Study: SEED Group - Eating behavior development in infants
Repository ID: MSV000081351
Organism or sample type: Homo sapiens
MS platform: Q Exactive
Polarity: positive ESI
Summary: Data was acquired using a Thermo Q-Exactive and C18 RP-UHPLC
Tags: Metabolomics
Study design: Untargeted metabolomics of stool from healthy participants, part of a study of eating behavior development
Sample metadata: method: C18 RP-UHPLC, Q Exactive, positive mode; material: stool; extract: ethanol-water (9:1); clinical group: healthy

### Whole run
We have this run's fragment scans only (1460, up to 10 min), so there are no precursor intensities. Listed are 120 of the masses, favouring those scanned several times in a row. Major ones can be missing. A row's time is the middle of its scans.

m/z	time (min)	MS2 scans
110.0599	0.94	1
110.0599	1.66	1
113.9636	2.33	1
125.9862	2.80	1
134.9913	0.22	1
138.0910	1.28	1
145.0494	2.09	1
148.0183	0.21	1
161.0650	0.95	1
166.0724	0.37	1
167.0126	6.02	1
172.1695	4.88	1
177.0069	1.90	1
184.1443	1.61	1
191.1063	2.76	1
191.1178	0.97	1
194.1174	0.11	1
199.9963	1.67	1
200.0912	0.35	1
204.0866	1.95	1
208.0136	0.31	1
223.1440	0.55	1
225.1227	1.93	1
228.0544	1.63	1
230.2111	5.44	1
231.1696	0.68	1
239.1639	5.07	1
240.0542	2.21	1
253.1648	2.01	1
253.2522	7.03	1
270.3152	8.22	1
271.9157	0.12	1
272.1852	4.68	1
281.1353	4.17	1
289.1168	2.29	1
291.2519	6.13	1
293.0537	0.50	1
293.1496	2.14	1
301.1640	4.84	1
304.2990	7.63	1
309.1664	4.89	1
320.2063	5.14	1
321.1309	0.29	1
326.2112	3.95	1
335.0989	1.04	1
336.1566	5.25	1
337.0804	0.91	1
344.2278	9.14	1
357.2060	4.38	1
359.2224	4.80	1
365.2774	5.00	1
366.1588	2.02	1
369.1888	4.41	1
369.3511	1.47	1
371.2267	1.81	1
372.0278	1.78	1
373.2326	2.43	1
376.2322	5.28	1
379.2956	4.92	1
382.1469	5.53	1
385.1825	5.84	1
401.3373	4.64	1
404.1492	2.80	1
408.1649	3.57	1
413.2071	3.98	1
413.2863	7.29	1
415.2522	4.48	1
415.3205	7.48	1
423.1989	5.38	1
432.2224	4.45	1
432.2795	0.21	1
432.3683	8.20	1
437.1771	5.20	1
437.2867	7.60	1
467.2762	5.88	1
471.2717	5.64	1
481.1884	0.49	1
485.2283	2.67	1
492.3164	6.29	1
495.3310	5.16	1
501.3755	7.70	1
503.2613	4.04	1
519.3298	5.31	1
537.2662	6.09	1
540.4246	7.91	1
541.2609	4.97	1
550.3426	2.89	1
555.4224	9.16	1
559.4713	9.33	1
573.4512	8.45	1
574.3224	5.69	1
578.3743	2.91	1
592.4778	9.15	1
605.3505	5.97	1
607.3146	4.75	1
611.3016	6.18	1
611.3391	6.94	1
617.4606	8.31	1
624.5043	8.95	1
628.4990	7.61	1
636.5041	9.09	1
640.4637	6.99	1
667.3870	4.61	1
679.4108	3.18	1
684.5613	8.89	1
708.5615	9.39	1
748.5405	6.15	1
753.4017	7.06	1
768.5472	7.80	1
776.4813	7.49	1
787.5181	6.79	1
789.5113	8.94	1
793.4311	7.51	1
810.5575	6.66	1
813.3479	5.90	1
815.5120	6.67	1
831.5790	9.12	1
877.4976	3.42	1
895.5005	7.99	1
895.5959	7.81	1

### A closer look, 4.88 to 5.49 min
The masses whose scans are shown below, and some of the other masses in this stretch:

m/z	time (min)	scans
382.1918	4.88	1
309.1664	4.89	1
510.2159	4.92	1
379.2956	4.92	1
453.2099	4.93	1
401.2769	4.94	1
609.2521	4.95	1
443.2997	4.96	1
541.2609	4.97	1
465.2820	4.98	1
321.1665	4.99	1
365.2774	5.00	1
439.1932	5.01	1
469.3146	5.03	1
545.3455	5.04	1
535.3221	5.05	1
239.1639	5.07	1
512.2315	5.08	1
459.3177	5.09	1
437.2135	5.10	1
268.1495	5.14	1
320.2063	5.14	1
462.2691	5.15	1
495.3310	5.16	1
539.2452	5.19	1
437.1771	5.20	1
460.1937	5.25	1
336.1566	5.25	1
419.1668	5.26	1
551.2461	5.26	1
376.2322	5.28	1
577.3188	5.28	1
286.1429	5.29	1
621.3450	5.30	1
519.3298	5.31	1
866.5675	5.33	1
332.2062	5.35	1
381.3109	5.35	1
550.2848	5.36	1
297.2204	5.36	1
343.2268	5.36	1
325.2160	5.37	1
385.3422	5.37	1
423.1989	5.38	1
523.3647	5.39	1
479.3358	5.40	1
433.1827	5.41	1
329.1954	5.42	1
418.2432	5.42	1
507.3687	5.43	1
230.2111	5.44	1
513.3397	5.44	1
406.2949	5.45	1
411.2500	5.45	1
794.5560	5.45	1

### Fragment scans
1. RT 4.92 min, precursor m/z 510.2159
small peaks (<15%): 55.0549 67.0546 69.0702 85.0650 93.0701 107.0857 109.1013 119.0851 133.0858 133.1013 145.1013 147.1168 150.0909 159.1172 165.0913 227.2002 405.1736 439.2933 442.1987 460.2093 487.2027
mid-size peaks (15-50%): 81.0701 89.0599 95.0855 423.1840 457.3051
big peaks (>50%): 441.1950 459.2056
By mass alone: 159.1172 C12H15+, 147.1168 C11H15+, 145.1013 C11H13+, 119.0851 C9H11+, 109.1013 C8H13+, 107.0857 C8H11+, 95.0855 C7H11+, 93.0701 C7H9+, 89.0599 C4H9O2+, 85.0650 C5H9O+, 81.0701 C6H9+, 69.0702 C5H9+, 67.0546 C5H7+, 55.0549 C4H7+. Tentative formulas, best first: C21H36NO13+ 0.37. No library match.

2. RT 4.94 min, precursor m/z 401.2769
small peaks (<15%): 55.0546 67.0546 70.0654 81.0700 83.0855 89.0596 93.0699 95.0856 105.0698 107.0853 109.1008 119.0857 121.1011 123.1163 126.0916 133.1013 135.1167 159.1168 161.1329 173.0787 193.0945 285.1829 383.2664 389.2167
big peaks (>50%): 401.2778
Ion formula probably C22H38N2NaO3+. Another ion of the same compound would help confirm this. (p = 0.73).
Peaks: 55.0546 C4H7+; 67.0546 C5H7+; 70.0654 C4H8N+; 81.0700 C6H9+; 83.0855 C6H11+; 93.0699 C7H9+; 95.0856 C7H11+; 105.0698 C8H9+; 107.0853 C8H11+; 109.1008 C8H13+; 119.0857 C9H11+; 121.1011 C9H13+; 123.1163 C9H15+; 126.0916 C7H12NO+; 135.1167 C10H15+; 159.1168 C12H15+; 161.1329 C12H17+; 193.0945 C8H14N2NaO2+; 285.1829 C17H26NaO2+; 383.2664 C22H36N2NaO2+ (H2O lost); 401.2778 C22H38N2NaO3+ (precursor)

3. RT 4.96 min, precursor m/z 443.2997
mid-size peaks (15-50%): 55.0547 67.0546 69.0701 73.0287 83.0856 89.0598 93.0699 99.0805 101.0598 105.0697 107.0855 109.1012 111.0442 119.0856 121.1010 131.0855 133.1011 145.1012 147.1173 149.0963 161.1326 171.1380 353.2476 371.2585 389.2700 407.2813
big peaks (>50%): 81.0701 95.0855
Ion formula probably C24H43O7+. This scan alone may not settle the call. (p = 0.75).
Peaks: 55.0547 C4H7+; 67.0546 C5H7+; 69.0701 C5H9+; 73.0287 C3H5O2+; 81.0701 C6H9+; 83.0856 C6H11+; 93.0699 C7H9+; 95.0855 C7H11+; 99.0805 C6H11O+; 101.0598 C5H9O2+; 105.0697 C8H9+; 107.0855 C8H11+; 109.1012 C8H13+; 111.0442 C6H7O2+; 119.0856 C9H11+; 121.1010 C9H13+; 131.0855 C10H11+; 145.1012 C11H13+; 147.1173 C11H15+; 149.0963 C10H13O+; 161.1326 C12H17+; 171.1380 C10H19O2+; 353.2476 C24H33O2+; 371.2585 C24H35O3+; 389.2700 C24H37O4+ (3 H2O lost)
Chance of each structure for C24H42O7 [M+H]+: Ascorbyl stearate, CCCCCCCCCCCCCCCCCC(=O)OCC(O)C1OC(=O)C(O)=C1O (0.17); not listed (0.83)

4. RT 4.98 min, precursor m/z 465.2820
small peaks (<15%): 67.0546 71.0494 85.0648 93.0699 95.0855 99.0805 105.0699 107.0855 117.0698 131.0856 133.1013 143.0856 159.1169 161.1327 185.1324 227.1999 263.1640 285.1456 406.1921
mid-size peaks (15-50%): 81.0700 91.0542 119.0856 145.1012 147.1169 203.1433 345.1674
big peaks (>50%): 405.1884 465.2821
By mass alone: 161.1327 C12H17+, 159.1169 C12H15+, 147.1169 C11H15+, 145.1012 C11H13+, 143.0856 C11H11+, 131.0856 C10H11+, 119.0856 C9H11+, 117.0698 C9H9+, 107.0855 C8H11+, 105.0699 C8H9+, 99.0805 C6H11O+, 95.0855 C7H11+, 93.0699 C7H9+, 91.0542 C7H7+, 85.0648 C5H9O+, 81.0700 C6H9+, 71.0494 C4H7O+, 67.0546 C5H7+. No formula scored well. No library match.

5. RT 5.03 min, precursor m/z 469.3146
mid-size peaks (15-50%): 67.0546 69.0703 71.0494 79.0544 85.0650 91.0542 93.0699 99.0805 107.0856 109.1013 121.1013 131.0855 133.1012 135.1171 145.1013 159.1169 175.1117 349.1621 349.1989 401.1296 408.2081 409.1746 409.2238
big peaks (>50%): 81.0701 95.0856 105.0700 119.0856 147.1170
By mass alone: 159.1169 C12H15+, 147.1170 C11H15+, 145.1013 C11H13+, 135.1171 C10H15+, 131.0855 C10H11+, 121.1013 C9H13+, 119.0856 C9H11+, 109.1013 C8H13+, 107.0856 C8H11+, 105.0700 C8H9+, 99.0805 C6H11O+, 95.0856 C7H11+, 93.0699 C7H9+, 91.0542 C7H7+, 85.0650 C5H9O+, 81.0701 C6H9+, 79.0544 C6H7+, 71.0494 C4H7O+, 69.0703 C5H9+, 67.0546 C5H7+. Tentative formulas, best first: C26H45O7+ 0.43. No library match.

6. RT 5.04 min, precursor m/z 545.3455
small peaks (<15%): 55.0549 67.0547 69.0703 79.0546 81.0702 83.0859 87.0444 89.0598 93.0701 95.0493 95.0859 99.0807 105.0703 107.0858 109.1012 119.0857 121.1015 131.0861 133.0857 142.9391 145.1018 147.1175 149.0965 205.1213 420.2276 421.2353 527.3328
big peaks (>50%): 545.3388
By mass alone: 149.0965 C10H13O+, 147.1175 C11H15+, 145.1018 C11H13+, 131.0861 C10H11+, 121.1015 C9H13+, 119.0857 C9H11+, 109.1012 C8H13+, 107.0858 C8H11+, 105.0703 C8H9+, 99.0807 C6H11O+, 95.0859 C7H11+, 95.0493 C6H7O+, 93.0701 C7H9+, 89.0598 C4H9O2+, 87.0444 C4H7O2+, 83.0859 C6H11+, 81.0702 C6H9+, 79.0546 C6H7+, 69.0703 C5H9+, 67.0547 C5H7+, 55.0549 C4H7+. No formula scored well. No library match.

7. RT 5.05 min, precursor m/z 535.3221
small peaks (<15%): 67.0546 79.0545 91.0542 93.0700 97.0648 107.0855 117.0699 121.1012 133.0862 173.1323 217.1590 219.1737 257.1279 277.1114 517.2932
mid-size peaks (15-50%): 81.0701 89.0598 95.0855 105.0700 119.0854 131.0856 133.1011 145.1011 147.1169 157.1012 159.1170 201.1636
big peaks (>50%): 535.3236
Tentative formulas, best first: C25H47N2O10+ 0.50. Assuming C25H47N2O10+: assigned product ions: 257.1279 C15H17N2O2+, 219.1737 C15H23O+, 217.1590 C15H21O+, 201.1636 C15H21+, 173.1323 C13H17+, 159.1170 C12H15+, 157.1012 C12H13+, 147.1169 C11H15+, 145.1011 C11H13+, 131.0856 C10H11+, 121.1012 C9H13+, 119.0854 C9H11+, 117.0699 C9H9+, 107.0855 C8H11+, 105.0700 C8H9+, 97.0648 C6H9O+, 95.0855 C7H11+, 93.0700 C7H9+, 91.0542 C7H7+, 89.0598 C4H9O2+, 81.0701 C6H9+, 79.0545 C6H7+, 67.0546 C5H7+. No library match.

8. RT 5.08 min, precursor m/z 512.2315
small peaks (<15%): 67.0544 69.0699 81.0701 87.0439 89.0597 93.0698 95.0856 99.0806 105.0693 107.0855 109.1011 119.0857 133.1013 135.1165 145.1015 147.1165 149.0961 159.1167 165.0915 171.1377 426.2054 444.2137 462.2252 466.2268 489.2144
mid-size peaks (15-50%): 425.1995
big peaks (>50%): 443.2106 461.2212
Tentative formulas, best first: C25H38NO8S+ 0.68. Top candidate: [M+H]+ of C25H37NO8S. Assuming C25H38NO8S+: assigned product ions: 443.2106 C22H35O7S+, 425.1995 C22H33O6S+, 107.0855 C8H11+, 95.0856 C7H11+, 89.0597 C4H9O2+, 81.0701 C6H9+. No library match.

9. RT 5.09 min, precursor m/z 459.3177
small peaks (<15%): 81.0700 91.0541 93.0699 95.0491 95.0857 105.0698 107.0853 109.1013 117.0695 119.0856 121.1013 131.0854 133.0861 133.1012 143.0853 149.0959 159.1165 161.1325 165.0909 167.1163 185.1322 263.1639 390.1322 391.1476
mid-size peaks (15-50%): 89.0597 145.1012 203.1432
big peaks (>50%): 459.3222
By mass alone: 161.1325 C12H17+, 159.1165 C12H15+, 145.1012 C11H13+, 143.0853 C11H11+, 131.0854 C10H11+, 121.1013 C9H13+, 119.0856 C9H11+, 117.0695 C9H9+, 109.1013 C8H13+, 107.0853 C8H11+, 105.0698 C8H9+, 95.0857 C7H11+, 95.0491 C6H7O+, 93.0699 C7H9+, 91.0541 C7H7+, 89.0597 C4H9O2+, 81.0700 C6H9+. No formula scored well. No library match.

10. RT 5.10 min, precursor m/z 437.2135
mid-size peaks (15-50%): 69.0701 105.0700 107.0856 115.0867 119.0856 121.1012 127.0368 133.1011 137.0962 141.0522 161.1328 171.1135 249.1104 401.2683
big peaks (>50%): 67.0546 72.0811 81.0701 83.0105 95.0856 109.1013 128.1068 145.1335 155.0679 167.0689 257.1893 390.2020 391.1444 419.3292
By mass alone: 161.1328 C12H17+, 145.1335 C7H17N2O+, 137.0962 C9H13O+, 121.1012 C9H13+, 119.0856 C9H11+, 115.0867 C5H11N2O+, 109.1013 C8H13+, 107.0856 C8H11+, 105.0700 C8H9+, 95.0856 C7H11+, 81.0701 C6H9+, 72.0811 C4H10N+, 69.0701 C5H9+, 67.0546 C5H7+. No formula scored well. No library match.

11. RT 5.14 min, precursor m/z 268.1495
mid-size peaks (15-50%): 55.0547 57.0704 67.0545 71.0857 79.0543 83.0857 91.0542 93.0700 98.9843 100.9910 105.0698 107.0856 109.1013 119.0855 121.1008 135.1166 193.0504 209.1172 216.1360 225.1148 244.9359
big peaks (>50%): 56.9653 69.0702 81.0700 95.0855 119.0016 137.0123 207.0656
By mass alone: 135.1166 C10H15+, 119.0855 C9H11+, 109.1013 C8H13+, 107.0856 C8H11+, 105.0698 C8H9+, 95.0855 C7H11+, 93.0700 C7H9+, 91.0542 C7H7+, 83.0857 C6H11+, 81.0700 C6H9+, 79.0543 C6H7+, 71.0857 C5H11+, 69.0702 C5H9+, 67.0545 C5H7+, 57.0704 C4H9+, 55.0547 C4H7+. No formula scored well. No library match.

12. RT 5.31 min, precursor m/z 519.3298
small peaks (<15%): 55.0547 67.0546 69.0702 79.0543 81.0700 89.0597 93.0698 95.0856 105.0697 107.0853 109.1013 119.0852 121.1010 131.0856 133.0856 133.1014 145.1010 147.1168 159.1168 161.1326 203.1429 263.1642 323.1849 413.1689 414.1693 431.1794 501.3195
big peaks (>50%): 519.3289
Precursor loses H2O to 501.3195. Tentative formulas, best first: C30H47O7+ 0.77; C25H47N2O9+ 0.09; C28H48NaO7+ 0.08. Assuming C30H47O7+: assigned product ions: 501.3195 C30H45O6+, 323.1849 C18H27O5+, 263.1642 C16H23O3+, 203.1429 C14H19O+, 161.1326 C12H17+, 159.1168 C12H15+, 147.1168 C11H15+, 145.1010 C11H13+, 131.0856 C10H11+, 121.1010 C9H13+, 119.0852 C9H11+, 109.1013 C8H13+, 107.0853 C8H11+, 105.0697 C8H9+, 95.0856 C7H11+, 93.0698 C7H9+, 81.0700 C6H9+, 79.0543 C6H7+, 69.0702 C5H9+, 67.0546 C5H7+, 55.0547 C4H7+. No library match.

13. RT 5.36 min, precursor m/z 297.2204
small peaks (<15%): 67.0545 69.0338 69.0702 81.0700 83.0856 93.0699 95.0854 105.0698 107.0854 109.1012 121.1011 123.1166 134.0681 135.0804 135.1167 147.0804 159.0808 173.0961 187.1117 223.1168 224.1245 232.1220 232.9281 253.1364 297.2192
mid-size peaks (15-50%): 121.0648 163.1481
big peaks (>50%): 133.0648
Ion formula probably C21H29O+. (p = 0.84).
Peaks: 69.0338 C4H5O+; 81.0700 C6H9+; 93.0699 C7H9+; 95.0854 C7H11+; 107.0854 C8H11+; 109.1012 C8H13+; 121.0648 C8H9O+; 121.1011 C9H13+; 133.0648 C9H9O+; 135.0804 C9H11O+; 135.1167 C10H15+; 147.0804 C10H11O+; 163.1481 C12H19+; 173.0961 C12H13O+; 297.2192 C21H29O+ (precursor)
Chance of each structure: C=CC1CCC2C3CCC4=CC(=O)C=CC4(C)C3CCC12C as [M+H]+ (0.14); CCC1(O)CCC2C3CCC4=CC(=O)C=CC4(C)C3CCC21C as [M+H-H2O]+ (0.05); CCC1CCC2C3CC=C4C=C5OC5=CC4(C)C3CCC12C as [M+H]+ (0.04); not listed (0.77)

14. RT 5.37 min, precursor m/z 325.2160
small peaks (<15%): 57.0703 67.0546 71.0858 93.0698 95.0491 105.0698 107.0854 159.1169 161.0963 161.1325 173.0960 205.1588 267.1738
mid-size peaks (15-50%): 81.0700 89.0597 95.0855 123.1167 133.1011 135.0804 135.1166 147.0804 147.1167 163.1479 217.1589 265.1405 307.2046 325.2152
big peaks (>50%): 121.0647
Likely formula C22H28O2 ([M+H]+, ion C22H29O2+). (p = 0.73). Likely class: Steroids and steroid derivatives.
Peaks: 57.0703 C4H9+; 67.0546 C5H7+; 71.0858 C5H11+; 81.0700 C6H9+; 93.0698 C7H9+; 95.0491 C6H7O+; 95.0855 C7H11+; 105.0698 C8H9+; 107.0854 C8H11+; 121.0647 C8H9O+; 123.1167 C9H15+; 135.0804 C9H11O+; 135.1166 C10H15+; 147.0804 C10H11O+; 147.1167 C11H15+; 159.1169 C12H15+; 161.0963 C11H13O+; 161.1325 C12H17+; 163.1479 C12H19+; 173.0960 C12H13O+; 205.1588 C14H21O+; 217.1589 C15H21O+; 267.1738 C19H23O+ (C3H6O lost); 307.2046 C22H27O+ (H2O lost); 325.2152 C22H29O2+ (precursor)
Chance of each structure for C22H28O2 [M+H]+: CC12C=CC(=O)C=C1CCC1C2CCC2(C)C1CCC21CCC1=O (0.11); C=C1CC2C3CCC4=CC(=O)C=CC4(C)C3CCC2(C)C1C(C)=O (0.08); C=C(C=O)C1CCC2C3CCC4=CC(=O)C=CC4(C)C3CCC12C (in silico) (0.03); C=CC(=O)C1CCC2C3CCC4=CC(=O)C=CC4(C)C3CCC12C (0.03); not listed (0.75)

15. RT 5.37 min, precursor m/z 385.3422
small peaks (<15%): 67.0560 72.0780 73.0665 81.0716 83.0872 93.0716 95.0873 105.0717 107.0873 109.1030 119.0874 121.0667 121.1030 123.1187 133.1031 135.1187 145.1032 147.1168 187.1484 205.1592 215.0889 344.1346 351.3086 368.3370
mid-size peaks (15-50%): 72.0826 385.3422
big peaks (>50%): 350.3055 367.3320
Likely formula C22H44N2O3 ([M+H]+, ion C22H45N2O3+). This scan alone may not settle the call. (p = 0.85).
Peaks: 147.1168 C11H15+; 187.1484 C14H19+; 205.1592 C14H21O+; 350.3055 C22H40NO2+ (H2O + NH3 lost); 367.3320 C22H43N2O2+ (H2O lost); 385.3422 C22H45N2O3+ (precursor)

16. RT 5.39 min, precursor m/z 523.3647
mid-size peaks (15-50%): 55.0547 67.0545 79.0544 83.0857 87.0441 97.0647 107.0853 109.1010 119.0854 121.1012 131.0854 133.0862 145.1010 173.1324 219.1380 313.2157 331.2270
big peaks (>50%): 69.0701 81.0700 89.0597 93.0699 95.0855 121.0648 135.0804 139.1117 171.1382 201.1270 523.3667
Tentative formulas, best first: C30H51O7+ 0.64. Top candidate: [M+H]+ of C30H50O7. Assuming C30H51O7+: assigned product ions: 331.2270 C21H31O3+, 219.1380 C14H19O2+, 201.1270 C14H17O+, 173.1324 C13H17+, 171.1382 C10H19O2+, 145.1010 C11H13+, 139.1117 C9H15O+, 135.0804 C9H11O+, 131.0854 C10H11+, 121.1012 C9H13+, 121.0648 C8H9O+, 119.0854 C9H11+, 109.1010 C8H13+, 107.0853 C8H11+, 97.0647 C6H9O+, 95.0855 C7H11+, 93.0699 C7H9+, 87.0441 C4H7O2+, 83.0857 C6H11+, 81.0700 C6H9+, 79.0544 C6H7+, 69.0701 C5H9+, 67.0545 C5H7+, 55.0547 C4H7+. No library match. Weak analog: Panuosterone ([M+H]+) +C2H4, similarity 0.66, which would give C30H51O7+.

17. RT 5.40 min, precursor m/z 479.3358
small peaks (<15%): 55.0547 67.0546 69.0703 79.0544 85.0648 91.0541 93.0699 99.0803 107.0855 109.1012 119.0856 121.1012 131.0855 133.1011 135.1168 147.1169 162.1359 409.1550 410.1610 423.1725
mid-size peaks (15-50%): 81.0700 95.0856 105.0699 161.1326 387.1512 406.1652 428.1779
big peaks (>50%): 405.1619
Likely formula C28H46O6 ([M+H]+, ion C28H47O6+). Some main peaks are unassigned, so the spectrum may be mixed.

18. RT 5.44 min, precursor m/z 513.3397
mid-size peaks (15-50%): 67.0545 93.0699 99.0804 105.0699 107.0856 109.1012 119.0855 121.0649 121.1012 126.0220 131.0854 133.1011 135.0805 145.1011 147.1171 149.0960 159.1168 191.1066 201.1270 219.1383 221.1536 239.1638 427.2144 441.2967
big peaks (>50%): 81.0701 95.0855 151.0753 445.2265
Likely formula C28H48O8 ([M+H]+, ion C28H49O8+). (p = 0.71).
Peaks: 67.0545 C5H7+; 81.0701 C6H9+; 93.0699 C7H9+; 95.0855 C7H11+; 99.0804 C6H11O+; 105.0699 C8H9+; 107.0856 C8H11+; 109.1012 C8H13+; 119.0855 C9H11+; 121.0649 C8H9O+; 121.1012 C9H13+; 131.0854 C10H11+; 135.0805 C9H11O+; 145.1011 C11H13+; 147.1171 C11H15+; 149.0960 C10H13O+; 151.0753 C9H11O2+; 159.1168 C12H15+; 191.1066 C12H15O2+; 201.1270 C14H17O+; 219.1383 C14H19O2+; 221.1536 C14H21O2+; 239.1638 C14H23O3+

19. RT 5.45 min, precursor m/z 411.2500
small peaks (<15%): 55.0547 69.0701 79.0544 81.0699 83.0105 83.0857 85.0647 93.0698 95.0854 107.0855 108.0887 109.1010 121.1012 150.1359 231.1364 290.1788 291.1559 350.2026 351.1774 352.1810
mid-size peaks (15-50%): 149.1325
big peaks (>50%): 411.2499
Ion formula probably C24H36NaO4+. (p = 0.51).
Peaks: 79.0544 C6H7+; 81.0699 C6H9+; 83.0105 C2H4NaO2+; 83.0857 C6H11+; 93.0698 C7H9+; 107.0855 C8H11+; 121.1012 C9H13+; 149.1325 C11H17+; 231.1364 C13H20NaO2+; 291.1559 C15H24NaO4+; 411.2499 C24H36NaO4+ (precursor)

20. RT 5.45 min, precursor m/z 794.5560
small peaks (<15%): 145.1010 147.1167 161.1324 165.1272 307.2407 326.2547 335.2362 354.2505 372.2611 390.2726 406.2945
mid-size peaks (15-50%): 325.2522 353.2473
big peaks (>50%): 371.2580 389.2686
Likely formula C24H36O4 ([2M+NH4]+, ion C48H76NO8+). (p = 0.89). Likely class: Steroids and steroid derivatives. Another ion of the same compound would help confirm this.
Peaks: 145.1010 C11H13+; 147.1167 C11H15+; 307.2407 C23H31+; 325.2522 C23H33O+; 335.2362 C24H31O+; 353.2473 C24H33O2+; 371.2580 C24H35O3+; 389.2686 C24H37O4+; 406.2945 C24H40NO4+

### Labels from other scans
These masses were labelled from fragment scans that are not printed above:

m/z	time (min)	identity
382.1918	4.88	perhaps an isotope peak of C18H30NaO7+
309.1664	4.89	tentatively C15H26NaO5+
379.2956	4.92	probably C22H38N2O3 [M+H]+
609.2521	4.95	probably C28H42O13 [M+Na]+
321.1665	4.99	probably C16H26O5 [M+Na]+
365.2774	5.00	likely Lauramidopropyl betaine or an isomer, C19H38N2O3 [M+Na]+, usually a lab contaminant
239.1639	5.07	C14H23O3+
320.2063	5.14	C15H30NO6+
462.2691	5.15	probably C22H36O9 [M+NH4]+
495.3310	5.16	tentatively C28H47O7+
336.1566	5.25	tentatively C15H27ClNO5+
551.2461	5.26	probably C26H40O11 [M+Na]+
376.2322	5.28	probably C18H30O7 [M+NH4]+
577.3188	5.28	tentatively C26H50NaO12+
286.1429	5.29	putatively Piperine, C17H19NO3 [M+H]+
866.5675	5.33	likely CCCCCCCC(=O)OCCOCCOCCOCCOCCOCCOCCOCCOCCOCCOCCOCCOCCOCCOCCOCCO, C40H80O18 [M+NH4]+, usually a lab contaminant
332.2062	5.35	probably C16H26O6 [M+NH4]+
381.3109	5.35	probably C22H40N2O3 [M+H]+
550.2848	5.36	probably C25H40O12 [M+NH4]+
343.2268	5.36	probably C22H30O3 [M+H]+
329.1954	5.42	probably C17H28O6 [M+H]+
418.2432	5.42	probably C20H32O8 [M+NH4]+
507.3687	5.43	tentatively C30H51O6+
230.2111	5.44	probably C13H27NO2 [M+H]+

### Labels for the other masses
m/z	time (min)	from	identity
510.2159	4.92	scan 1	unlabelled
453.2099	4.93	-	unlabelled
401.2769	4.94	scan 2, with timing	probably [M+Na]+ of the molecule that gives 379.2956 (C22H38N2O3)
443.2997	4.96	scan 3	tentatively C24H43O7+
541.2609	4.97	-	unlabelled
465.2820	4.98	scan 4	unlabelled
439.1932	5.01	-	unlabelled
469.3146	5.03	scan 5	unlabelled
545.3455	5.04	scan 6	unlabelled
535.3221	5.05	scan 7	unlabelled
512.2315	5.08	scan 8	unlabelled
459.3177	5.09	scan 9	unlabelled
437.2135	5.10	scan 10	unlabelled
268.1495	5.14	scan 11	unlabelled
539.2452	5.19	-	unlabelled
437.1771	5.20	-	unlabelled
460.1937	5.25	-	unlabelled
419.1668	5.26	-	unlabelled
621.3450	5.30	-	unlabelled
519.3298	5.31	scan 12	unlabelled
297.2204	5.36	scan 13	tentatively C21H29O+
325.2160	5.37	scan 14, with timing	probably [M+H-H2O]+ of the molecule that gives 343.2268 (C22H30O3)
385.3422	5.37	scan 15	probably C22H44N2O3 [M+H]+
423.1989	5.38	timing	probably [M+Na]+ of the molecule that gives 418.2432 (C20H32O8)
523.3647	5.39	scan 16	unlabelled
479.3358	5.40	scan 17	probably C28H46O6 [M+H]+ (the spectrum may be mixed)
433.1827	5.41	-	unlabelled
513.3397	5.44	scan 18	probably C28H48O8 [M+H]+
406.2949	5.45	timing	probably [M+NH4]+ of the molecule that gives 794.5560 (C24H36O4)
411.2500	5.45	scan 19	tentatively C24H36NaO4+
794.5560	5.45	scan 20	probably C24H36O4 [2M+NH4]+

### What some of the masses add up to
- At 4.92 min, 2 masses probably come from one molecule, C22H38N2O3: 379.2956 [M+H]+ and 401.2769 [M+Na]+.
- At 5.36 min, 2 masses probably come from one molecule, C22H30O3: 343.2268 [M+H]+ and 325.2160 [M+H-H2O]+.
- At 5.42 min, 2 masses probably come from one molecule, C20H32O8: 418.2432 [M+NH4]+ and 423.1989 [M+Na]+.
- At 5.45 min, 2 masses probably come from one molecule, C24H36O4: 794.5560 [2M+NH4]+ and 406.2949 [M+NH4]+.